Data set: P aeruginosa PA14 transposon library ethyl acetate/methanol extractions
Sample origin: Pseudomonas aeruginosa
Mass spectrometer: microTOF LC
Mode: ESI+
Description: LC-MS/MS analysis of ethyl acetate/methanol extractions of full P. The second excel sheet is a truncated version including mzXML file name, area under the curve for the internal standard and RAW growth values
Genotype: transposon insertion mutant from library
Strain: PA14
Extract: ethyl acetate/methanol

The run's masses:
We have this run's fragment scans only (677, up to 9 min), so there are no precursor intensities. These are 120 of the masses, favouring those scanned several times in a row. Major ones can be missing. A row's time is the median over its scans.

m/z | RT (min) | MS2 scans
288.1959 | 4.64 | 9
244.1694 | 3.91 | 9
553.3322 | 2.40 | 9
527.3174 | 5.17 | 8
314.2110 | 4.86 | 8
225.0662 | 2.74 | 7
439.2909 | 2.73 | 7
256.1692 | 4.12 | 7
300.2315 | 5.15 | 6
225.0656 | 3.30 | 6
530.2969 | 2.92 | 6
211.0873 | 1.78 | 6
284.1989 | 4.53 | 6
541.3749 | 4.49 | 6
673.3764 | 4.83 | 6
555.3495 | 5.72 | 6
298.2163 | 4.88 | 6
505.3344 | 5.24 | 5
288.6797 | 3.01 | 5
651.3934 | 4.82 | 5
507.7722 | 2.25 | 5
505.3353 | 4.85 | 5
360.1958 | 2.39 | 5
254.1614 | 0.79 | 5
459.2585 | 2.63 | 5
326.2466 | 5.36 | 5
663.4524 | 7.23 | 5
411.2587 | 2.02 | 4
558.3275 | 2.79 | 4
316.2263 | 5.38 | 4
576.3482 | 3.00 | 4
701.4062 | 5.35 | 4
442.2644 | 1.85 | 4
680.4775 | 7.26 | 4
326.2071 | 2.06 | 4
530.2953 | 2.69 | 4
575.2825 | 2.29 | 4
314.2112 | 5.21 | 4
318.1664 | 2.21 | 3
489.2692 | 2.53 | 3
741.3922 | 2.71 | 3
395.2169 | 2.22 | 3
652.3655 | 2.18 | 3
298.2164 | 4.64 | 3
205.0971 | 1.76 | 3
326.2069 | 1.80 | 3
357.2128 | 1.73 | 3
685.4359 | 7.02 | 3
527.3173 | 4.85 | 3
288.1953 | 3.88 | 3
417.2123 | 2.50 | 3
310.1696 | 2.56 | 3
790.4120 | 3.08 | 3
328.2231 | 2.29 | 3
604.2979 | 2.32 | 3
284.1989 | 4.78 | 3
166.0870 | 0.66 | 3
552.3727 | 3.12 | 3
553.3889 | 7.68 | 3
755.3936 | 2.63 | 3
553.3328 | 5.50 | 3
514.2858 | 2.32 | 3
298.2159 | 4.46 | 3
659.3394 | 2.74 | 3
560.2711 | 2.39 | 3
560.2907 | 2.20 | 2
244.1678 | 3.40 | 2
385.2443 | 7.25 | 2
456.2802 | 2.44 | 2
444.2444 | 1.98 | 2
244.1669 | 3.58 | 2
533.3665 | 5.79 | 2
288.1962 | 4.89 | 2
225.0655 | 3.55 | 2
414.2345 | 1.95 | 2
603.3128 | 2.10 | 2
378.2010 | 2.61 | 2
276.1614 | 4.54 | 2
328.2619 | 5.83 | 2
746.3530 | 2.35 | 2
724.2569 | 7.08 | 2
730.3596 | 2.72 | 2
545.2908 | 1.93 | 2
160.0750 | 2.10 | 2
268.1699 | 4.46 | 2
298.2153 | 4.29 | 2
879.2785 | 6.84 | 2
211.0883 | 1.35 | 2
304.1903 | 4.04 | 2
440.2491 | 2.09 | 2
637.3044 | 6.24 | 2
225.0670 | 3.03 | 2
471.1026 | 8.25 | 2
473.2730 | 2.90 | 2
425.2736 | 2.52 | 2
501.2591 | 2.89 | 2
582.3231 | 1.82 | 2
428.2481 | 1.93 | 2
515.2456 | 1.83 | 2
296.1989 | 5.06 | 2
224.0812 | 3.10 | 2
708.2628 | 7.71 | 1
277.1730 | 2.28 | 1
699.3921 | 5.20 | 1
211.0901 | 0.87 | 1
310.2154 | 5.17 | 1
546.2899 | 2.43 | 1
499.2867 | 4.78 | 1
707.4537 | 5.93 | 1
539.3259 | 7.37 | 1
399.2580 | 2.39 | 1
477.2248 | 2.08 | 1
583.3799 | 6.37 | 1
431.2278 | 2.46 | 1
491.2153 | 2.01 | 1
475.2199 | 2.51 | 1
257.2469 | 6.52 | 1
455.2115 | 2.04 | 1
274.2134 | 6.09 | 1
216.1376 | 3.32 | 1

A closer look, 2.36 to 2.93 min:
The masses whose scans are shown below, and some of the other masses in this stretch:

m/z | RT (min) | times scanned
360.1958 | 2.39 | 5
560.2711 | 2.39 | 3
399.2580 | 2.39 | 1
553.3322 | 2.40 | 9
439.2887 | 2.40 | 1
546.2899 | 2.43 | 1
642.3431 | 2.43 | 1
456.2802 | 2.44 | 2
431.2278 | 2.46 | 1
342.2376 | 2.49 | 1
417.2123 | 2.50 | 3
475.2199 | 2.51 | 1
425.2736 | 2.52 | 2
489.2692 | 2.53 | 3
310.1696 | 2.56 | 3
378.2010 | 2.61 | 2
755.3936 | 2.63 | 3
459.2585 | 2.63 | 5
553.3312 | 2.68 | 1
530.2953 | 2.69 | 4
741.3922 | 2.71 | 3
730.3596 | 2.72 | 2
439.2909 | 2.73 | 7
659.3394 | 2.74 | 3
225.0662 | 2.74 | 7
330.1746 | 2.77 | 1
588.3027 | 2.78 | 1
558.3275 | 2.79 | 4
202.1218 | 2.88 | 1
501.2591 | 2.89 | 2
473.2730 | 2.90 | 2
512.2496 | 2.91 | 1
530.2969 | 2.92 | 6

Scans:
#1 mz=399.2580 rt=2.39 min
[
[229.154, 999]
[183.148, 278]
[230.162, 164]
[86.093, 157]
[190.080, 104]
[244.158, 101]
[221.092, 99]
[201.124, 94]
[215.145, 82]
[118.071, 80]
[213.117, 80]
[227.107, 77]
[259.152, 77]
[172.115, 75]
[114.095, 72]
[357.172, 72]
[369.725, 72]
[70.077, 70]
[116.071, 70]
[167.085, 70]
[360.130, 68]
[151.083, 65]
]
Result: Best ion formula, uncertain: C19H35N4O5+. A better scan would help confirm this. Estimated probability 0.77.
Structure candidates for C19H34N4O5 [M+H]+, most likely first:
  CCC(C)C(NC(=O)C1CCCN1C(=O)C(NC(=O)C(C)N)C(C)C)C(=O)O, p=0.11
  other, p=0.89
Peaks:
  259.152 C13H23O5+ loss of C6H12N4
  229.154 C11H21N2O3+ loss of C8H14N2O2
  215.145 C15H19O+
  201.124 C9H17N2O3+ loss of C10H18N2O2
  190.080 C6H12N3O4+
  183.148 C10H19N2O+
  167.085 C13H11+
  116.071 C5H10NO2+

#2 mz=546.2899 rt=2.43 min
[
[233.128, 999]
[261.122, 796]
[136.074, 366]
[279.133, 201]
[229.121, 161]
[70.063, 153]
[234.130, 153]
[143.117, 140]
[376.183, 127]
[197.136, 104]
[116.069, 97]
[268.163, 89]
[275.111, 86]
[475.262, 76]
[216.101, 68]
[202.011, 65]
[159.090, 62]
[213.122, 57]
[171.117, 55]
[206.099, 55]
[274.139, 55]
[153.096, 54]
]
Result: Likely formula C27H39N5O7 ([M+H]+, ion C27H40N5O7+). A better scan would help confirm this. Estimated probability 0.78.
Structure candidates for C27H39N5O7 [M+H]+, most likely first:
  CC(N)C(=O)NC(C(=O)N1CCCC1C(=O)NC(Cc1ccc(O)cc1)C(=O)N1CCCC1C(=O)O)C(C)C, p=0.45
  other, p=0.55
Peaks:
  274.139 C11H20N3O5+
  233.128 C13H17N2O2+
  229.121 C15H17O2+
  216.101 C13H14NO2+
  213.122 C10H17N2O3+
  171.117 C13H15+
  143.117 C7H15N2O+

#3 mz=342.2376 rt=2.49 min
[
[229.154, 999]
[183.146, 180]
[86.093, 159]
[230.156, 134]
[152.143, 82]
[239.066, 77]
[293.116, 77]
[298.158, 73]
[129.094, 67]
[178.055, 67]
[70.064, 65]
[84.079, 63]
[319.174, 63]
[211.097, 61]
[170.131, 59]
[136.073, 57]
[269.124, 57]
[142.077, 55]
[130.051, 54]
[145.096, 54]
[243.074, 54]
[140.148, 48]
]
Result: [M+H]+ of C17H31N3O4; a weak lead is diprotin A, CCC(C)C(N)C(=O)N1CCCC1C(=O)NC(C(=O)O)C(C)CC or something close to it. Estimated probability 0.56. Class: Carboxylic acids and derivatives.
Structure candidates for C17H31N3O4 [M+H]+, most likely first:
  diprotin A, CCC(C)C(N)C(=O)N1CCCC1C(=O)NC(C(=O)O)C(C)CC, p=0.34
  Ile-Pro-Leu, CCC(C)C(N)C(=O)N1CCCC1C(=O)NC(CC(C)C)C(=O)O, p=0.04
  Leu-Pro-Ile, CCC(C)C(NC(=O)C1CCCN1C(=O)C(N)CC(C)C)C(=O)O, p=0.03
  other, p=0.59
Peaks:
  229.154 C11H21N2O3+ loss of C6H11NO
  211.097 C11H15O4+ loss of C6H17N3
  152.143 C10H18N+ loss of C7H14N2O4
  145.096 C6H13N2O2+ loss of C11H19NO2
  130.051 C5H8NO3+
  84.079 C5H10N+
  70.064 C4H8N+

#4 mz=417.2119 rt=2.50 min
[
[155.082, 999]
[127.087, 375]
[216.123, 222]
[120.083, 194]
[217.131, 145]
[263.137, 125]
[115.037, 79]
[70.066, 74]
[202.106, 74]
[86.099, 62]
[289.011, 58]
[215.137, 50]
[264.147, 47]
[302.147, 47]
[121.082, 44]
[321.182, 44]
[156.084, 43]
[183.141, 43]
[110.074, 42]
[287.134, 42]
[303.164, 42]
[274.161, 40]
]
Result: Likely formula C21H28N4O5 ([M+H]+, ion C21H29N4O5+). A better scan would help confirm this. Estimated probability 0.87.
Structure candidates for C21H28N4O5 [M+H]+, most likely first:
  NCC(=O)N1CCCC1C(=O)NC(Cc1ccccc1)C(=O)N1CCCC1C(=O)O (in silico), p=0.12
  other, p=0.88
Peaks:
  321.182 C17H25N2O4+ loss of C4H4N2O
  303.164 C12H23N4O5+ loss of C9H6
  302.147 C16H20N3O3+ loss of C5H9NO2
  287.134 C11H19N4O5+ loss of C10H10
  274.161 C20H20N+
  216.123 C10H18NO4+
  215.137 C10H19N2O3+
  202.106 C9H16NO4+
  155.082 C7H11N2O2+
  127.087 C6H11N2O+
  70.066 C4H8N+

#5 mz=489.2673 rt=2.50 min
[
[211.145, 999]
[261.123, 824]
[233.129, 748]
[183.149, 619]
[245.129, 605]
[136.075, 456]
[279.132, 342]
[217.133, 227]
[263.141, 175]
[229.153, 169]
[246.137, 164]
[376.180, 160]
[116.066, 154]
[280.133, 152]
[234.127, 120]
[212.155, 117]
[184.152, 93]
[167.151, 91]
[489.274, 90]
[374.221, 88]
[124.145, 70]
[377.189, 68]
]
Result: [M+H]+ of C25H36N4O6; a weak lead is CC(C)CC(N)C(=O)N1CCCC1C(=O)NC(Cc1ccc(O)cc1)C(=O)N1CCCC1C(=O)O or something close to it. Estimated probability 0.52.
Structure candidates for C25H36N4O6 [M+H]+, most likely first:
  CC(C)CC(N)C(=O)N1CCCC1C(=O)NC(Cc1ccc(O)cc1)C(=O)N1CCCC1C(=O)O, p=0.38
  CCC(C)C(N)C(=O)N1CCCC1C(=O)NC(Cc1ccc(O)cc1)C(=O)N1CCCC1C(=O)O (in silico), p=0.06
  other, p=0.56
Peaks:
  489.274 C25H37N4O6+ precursor
  377.189 C23H25N2O3+
  374.221 C24H28N3O+
  261.123 C14H17N2O3+
  245.129 C14H17N2O2+
  234.127 C17H16N+
  233.129 C13H17N2O2+
  229.153 C11H21N2O3+
  217.133 C13H17N2O+
  211.145 C11H19N2O2+
  183.149 C10H19N2O+
  136.075 C8H10NO+

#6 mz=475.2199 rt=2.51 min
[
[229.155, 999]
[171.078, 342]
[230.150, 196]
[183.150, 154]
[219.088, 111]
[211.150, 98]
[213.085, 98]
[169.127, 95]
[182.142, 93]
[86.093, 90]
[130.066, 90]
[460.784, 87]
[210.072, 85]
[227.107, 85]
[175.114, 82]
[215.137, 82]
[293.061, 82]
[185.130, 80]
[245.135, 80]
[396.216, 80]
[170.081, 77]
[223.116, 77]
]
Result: Likely formula C20H34N4O7S ([M+H]+, ion C20H35N4O7S+). A better scan would help confirm this. Estimated probability 0.87.
Peaks:
  230.150 C10H20N3O3+
  229.155 C11H21N2O3+
  215.137 C10H19N2O3+
  183.150 C10H19N2O+
  175.114 C9H19OS+
  171.078 C7H11N2O3+
  170.081 C8H12NO3+
  130.066 C9H8N+

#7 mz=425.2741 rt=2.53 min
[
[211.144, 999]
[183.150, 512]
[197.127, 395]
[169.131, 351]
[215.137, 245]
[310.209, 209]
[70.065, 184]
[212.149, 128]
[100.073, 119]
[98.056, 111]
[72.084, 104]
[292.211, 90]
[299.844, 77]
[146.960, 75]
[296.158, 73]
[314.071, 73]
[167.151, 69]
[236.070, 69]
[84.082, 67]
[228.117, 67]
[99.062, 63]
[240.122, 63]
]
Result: Likely formula C21H36N4O5 ([M+H]+, ion C21H37N4O5+). A better scan would help confirm this. Estimated probability 0.83.
Structure candidates for C21H36N4O5 [M+H]+, most likely first:
  CC(C)CC(N)C(=O)N1CCCC1C(=O)NC(C(=O)N1CCCC1C(=O)O)C(C)C (in silico), p=0.12
  CCC(C)C(N)C(=O)N1CCCC1C(=O)NC(C(=O)N1CCCC1C(=O)O)C(C)C (in silico), p=0.04
  other, p=0.84
Peaks:
  310.209 C16H28N3O3+ loss of C5H9NO2
  296.158 C14H22N3O4+ loss of C7H15NO
  292.211 C14H30NO5+ loss of C7H7N3
  240.122 C12H18NO4+ loss of C9H19N3O
  215.137 C10H19N2O3+
  211.144 C11H19N2O2+
  197.127 C10H17N2O2+
  183.150 C10H19N2O+
  84.082 C5H10N+
  70.065 C4H8N+

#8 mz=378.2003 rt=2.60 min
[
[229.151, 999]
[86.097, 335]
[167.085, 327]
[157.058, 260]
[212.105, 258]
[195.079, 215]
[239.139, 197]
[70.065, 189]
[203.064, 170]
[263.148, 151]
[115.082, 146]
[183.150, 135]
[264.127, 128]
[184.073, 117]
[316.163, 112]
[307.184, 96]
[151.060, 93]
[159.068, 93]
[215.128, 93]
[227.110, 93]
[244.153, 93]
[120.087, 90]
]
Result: Best ion formula, uncertain: C19H28N3O5+. A better scan would help confirm this. Estimated probability 0.56.
Peaks:
  316.163 C17H22N3O3+ loss of C2H6O2
  244.153 C12H22NO4+ loss of C7H6N2O
  239.139 C12H19N2O3+ loss of C7H9NO2
  215.128 C11H19O4+ loss of C8H9N3O
  183.150 C10H19N2O+ loss of C9H9NO4
  167.085 C13H11+
  151.060 C5H11O5+
  86.097 C5H12N+
  70.065 C4H8N+

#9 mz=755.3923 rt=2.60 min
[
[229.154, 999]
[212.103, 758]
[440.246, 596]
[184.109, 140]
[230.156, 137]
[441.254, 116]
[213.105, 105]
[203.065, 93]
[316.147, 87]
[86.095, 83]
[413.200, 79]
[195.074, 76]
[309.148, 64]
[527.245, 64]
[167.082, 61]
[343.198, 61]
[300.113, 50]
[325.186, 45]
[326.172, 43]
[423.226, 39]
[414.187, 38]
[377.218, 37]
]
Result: Likely formula C33H54N8O12 ([M+H]+, ion C33H55N8O12+). Estimated probability 0.89.
Peaks:
  212.103 C9H14N3O3+
  184.109 C8H14N3O2+
  167.082 C8H11N2O2+
  86.095 C5H12N+

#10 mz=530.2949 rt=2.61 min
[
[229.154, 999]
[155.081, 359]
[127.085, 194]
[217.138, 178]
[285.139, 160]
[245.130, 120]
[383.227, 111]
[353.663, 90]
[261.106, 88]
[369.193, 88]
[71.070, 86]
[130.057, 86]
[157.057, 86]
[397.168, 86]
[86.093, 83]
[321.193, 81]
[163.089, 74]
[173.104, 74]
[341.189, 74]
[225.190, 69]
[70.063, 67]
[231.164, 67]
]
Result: [M+H]+ of C27H39N5O6; a weak lead is CCC(C)C(NC(=O)C1CCCN1C(=O)CNC(=O)C1CCCN1C(=O)C(N)Cc1ccccc1)C(=O)O or something close to it. A better scan would help confirm this. Estimated probability 0.51.
Structure candidates for C27H39N5O6 [M+H]+, most likely first:
  CCC(C)C(NC(=O)C1CCCN1C(=O)CNC(=O)C1CCCN1C(=O)C(N)Cc1ccccc1)C(=O)O, p=0.29
  CC(C)CC(NC(=O)C1CCCN1C(=O)CNC(=O)C1CCCN1C(=O)C(N)Cc1ccccc1)C(=O)O (in silico), p=0.07
  CCC(C)C(NC(=O)C1CCCN1C(=O)C(Cc1ccccc1)NC(=O)C1CCCN1C(=O)CN)C(=O)O, p=0.03
  other, p=0.61
Peaks:
  397.168 C23H25O6+ loss of C4H15N5
  285.139 C20H17N2+
  261.106 C10H17N2O6+
  229.154 C11H21N2O3+
  173.104 C6H13N4O2+
  155.081 C7H11N2O2+

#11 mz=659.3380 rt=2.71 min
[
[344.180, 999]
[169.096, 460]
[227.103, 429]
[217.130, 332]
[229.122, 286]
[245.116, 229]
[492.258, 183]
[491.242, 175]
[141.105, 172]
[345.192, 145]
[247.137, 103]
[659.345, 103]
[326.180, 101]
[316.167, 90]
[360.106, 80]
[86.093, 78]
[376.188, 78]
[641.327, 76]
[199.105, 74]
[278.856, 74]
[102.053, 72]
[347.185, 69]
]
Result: Likely formula C32H46N6O9 ([M+H]+, ion C32H47N6O9+). A better scan would help confirm this. Estimated probability 0.93.
Structure candidates for C32H46N6O9 [M+H]+, most likely first:
  CC(N)C(=O)N1CCCC1C(=O)NC(Cc1ccccc1)C(=O)N1CCCC1C(=O)NC(CCC(=O)O)C(=O)NC(C(=O)O)C(C)C (in silico), p=0.21
  other, p=0.79
Peaks:
  659.345 C32H47N6O9+ precursor
  641.327 C32H45N6O8+ loss of H2O
  247.137 C9H19N4O4+
  229.122 C15H17O2+
  217.130 C8H17N4O3+
  199.105 C4H15N4O5+
  169.096 C8H13N2O2+

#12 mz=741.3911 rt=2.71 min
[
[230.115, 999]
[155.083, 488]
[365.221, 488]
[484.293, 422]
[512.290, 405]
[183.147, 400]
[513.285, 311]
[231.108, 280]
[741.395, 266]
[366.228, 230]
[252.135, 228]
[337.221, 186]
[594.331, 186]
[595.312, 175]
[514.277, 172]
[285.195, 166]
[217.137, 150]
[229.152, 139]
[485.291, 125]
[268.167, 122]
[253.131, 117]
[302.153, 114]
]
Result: Best ion formula, uncertain: C36H53N8O9+. Estimated probability 0.58.
Structure candidates for C36H52N8O9 [M+H]+, most likely first:
  CCC(C)C(NC(=O)C1CCCN1C(=O)CNC(=O)C1CCCN1C(=O)C(N)Cc1ccccc1)C(=O)N1CCCC1C(=O)NC(CC(N)=O)C(=O)O, p=0.22
  other, p=0.78
Peaks:
  741.395 C36H53N8O9+ precursor
  252.135 C12H18N3O3+
  155.083 C7H11N2O2+

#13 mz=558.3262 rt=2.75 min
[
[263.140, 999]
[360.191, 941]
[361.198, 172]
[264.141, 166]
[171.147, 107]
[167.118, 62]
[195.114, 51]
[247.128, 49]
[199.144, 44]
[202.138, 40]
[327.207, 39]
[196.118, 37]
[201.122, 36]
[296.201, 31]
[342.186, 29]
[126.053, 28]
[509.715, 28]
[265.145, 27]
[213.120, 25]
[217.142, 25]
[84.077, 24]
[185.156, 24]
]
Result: [M+H]+ of C29H43N5O6; probably CC(C)C(N)C(=O)NC(C(=O)N1CCCC1C(=O)N1CCCC1C(=O)NC(Cc1ccccc1)C(=O)O)C(C)C or a near isomer. Estimated probability 0.76.
Peaks:
  361.198 C21H29O5+ loss of C8H15N5O
  263.140 C14H19N2O3+
  247.128 C10H19N2O5+
  199.144 C10H19N2O2+
  195.114 C10H15N2O2+
  167.118 C9H15N2O+

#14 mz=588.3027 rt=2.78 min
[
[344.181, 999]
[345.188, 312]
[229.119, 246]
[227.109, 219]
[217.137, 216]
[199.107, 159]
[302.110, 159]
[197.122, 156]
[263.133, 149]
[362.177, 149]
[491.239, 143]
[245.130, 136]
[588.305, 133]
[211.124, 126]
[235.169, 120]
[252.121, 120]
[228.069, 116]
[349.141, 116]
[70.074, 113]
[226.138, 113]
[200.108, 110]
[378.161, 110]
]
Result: Likely formula C29H41N5O8 ([M+H]+, ion C29H42N5O8+). A better scan would help confirm this. Estimated probability 0.86.
Peaks:
  588.305 C29H42N5O8+ precursor
  491.239 C25H35N2O8+ loss of C4H7N3
  378.161 C13H24N5O8+
  263.133 C9H19N4O5+
  235.169 C15H23O2+
  229.119 C10H17N2O4+
  227.109 C15H15O2+
  226.138 C7H20N3O5+
  211.124 C14H15N2+
  200.108 C13H14NO+
  199.107 C9H15N2O3+

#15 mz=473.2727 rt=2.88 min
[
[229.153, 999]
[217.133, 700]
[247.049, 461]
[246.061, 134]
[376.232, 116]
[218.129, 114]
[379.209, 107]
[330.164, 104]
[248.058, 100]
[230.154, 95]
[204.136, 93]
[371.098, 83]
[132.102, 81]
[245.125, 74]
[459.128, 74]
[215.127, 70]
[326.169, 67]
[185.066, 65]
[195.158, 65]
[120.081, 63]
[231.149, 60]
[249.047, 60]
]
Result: Likely formula C25H36N4O5 ([M+H]+, ion C25H37N4O5+). A better scan would help confirm this. Estimated probability 0.79.
Structure candidates for C25H36N4O5 [M+H]+, most likely first:
  CCC(C)C(NC(=O)C1CCCN1C(=O)C(Cc1ccccc1)NC(=O)C1CCCN1)C(=O)O (in silico), p=0.14
  other, p=0.86
Peaks:
  245.125 C9H17N4O4+
  231.149 C14H19N2O+
  229.153 C11H21N2O3+
  218.129 C12H16N3O+
  217.133 C13H17N2O+
  185.066 C6H9N4O3+
  132.102 C6H14NO2+
  120.081 C8H10N+

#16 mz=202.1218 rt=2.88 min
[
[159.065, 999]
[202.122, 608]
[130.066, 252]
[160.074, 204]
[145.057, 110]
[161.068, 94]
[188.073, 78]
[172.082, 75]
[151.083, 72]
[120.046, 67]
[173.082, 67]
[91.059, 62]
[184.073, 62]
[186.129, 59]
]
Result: Best ion formula, uncertain: C13H16NO+. A better scan would help confirm this. Some main peaks are unassigned, so the spectrum may be mixed.

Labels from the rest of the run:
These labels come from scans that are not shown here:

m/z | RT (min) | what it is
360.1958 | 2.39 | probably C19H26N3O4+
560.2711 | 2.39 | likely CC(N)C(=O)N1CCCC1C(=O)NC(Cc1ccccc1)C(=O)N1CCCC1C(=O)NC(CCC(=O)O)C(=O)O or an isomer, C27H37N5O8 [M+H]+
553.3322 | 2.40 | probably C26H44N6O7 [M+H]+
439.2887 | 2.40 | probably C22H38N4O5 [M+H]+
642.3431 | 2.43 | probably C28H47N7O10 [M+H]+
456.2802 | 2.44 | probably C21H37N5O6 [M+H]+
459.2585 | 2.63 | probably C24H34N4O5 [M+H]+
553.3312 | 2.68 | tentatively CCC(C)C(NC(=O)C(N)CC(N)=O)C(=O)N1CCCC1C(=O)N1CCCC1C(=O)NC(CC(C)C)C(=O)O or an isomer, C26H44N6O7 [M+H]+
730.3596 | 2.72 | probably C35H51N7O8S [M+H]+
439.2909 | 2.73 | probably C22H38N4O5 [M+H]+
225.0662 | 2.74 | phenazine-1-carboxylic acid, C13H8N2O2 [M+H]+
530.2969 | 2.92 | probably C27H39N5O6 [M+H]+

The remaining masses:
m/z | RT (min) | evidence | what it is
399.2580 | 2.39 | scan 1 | tentatively C19H35N4O5+
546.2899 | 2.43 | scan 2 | probably C27H39N5O7 [M+H]+
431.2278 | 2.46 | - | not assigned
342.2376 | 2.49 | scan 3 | tentatively diprotin A or an isomer, C17H31N3O4 [M+H]+
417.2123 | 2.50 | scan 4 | probably C21H28N4O5 [M+H]+
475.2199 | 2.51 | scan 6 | probably C20H34N4O7S [M+H]+
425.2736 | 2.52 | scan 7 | probably C21H36N4O5 [M+H]+
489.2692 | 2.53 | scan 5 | tentatively CC(C)CC(N)C(=O)N1CCCC1C(=O)NC(Cc1ccc(O)cc1)C(=O)N1CCCC1C(=O)O or an isomer, C25H36N4O6 [M+H]+
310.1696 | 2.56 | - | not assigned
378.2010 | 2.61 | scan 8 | tentatively C19H28N3O5+
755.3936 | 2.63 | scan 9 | probably C33H54N8O12 [M+H]+
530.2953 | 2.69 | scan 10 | tentatively CCC(C)C(NC(=O)C1CCCN1C(=O)CNC(=O)C1CCCN1C(=O)C(N)Cc1ccccc1)C(=O)O or an isomer, C27H39N5O6 [M+H]+
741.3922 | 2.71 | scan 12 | tentatively C36H53N8O9+
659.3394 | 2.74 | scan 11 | probably C32H46N6O9 [M+H]+
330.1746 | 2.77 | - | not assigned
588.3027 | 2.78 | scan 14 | probably C29H41N5O8 [M+H]+
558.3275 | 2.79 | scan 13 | likely CC(C)C(N)C(=O)NC(C(=O)N1CCCC1C(=O)N1CCCC1C(=O)NC(Cc1ccccc1)C(=O)O)C(C)C or an isomer, C29H43N5O6 [M+H]+
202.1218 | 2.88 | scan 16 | tentatively C13H16NO+ (the spectrum may be mixed)
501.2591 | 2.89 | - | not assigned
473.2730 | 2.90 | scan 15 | probably C25H36N4O5 [M+H]+
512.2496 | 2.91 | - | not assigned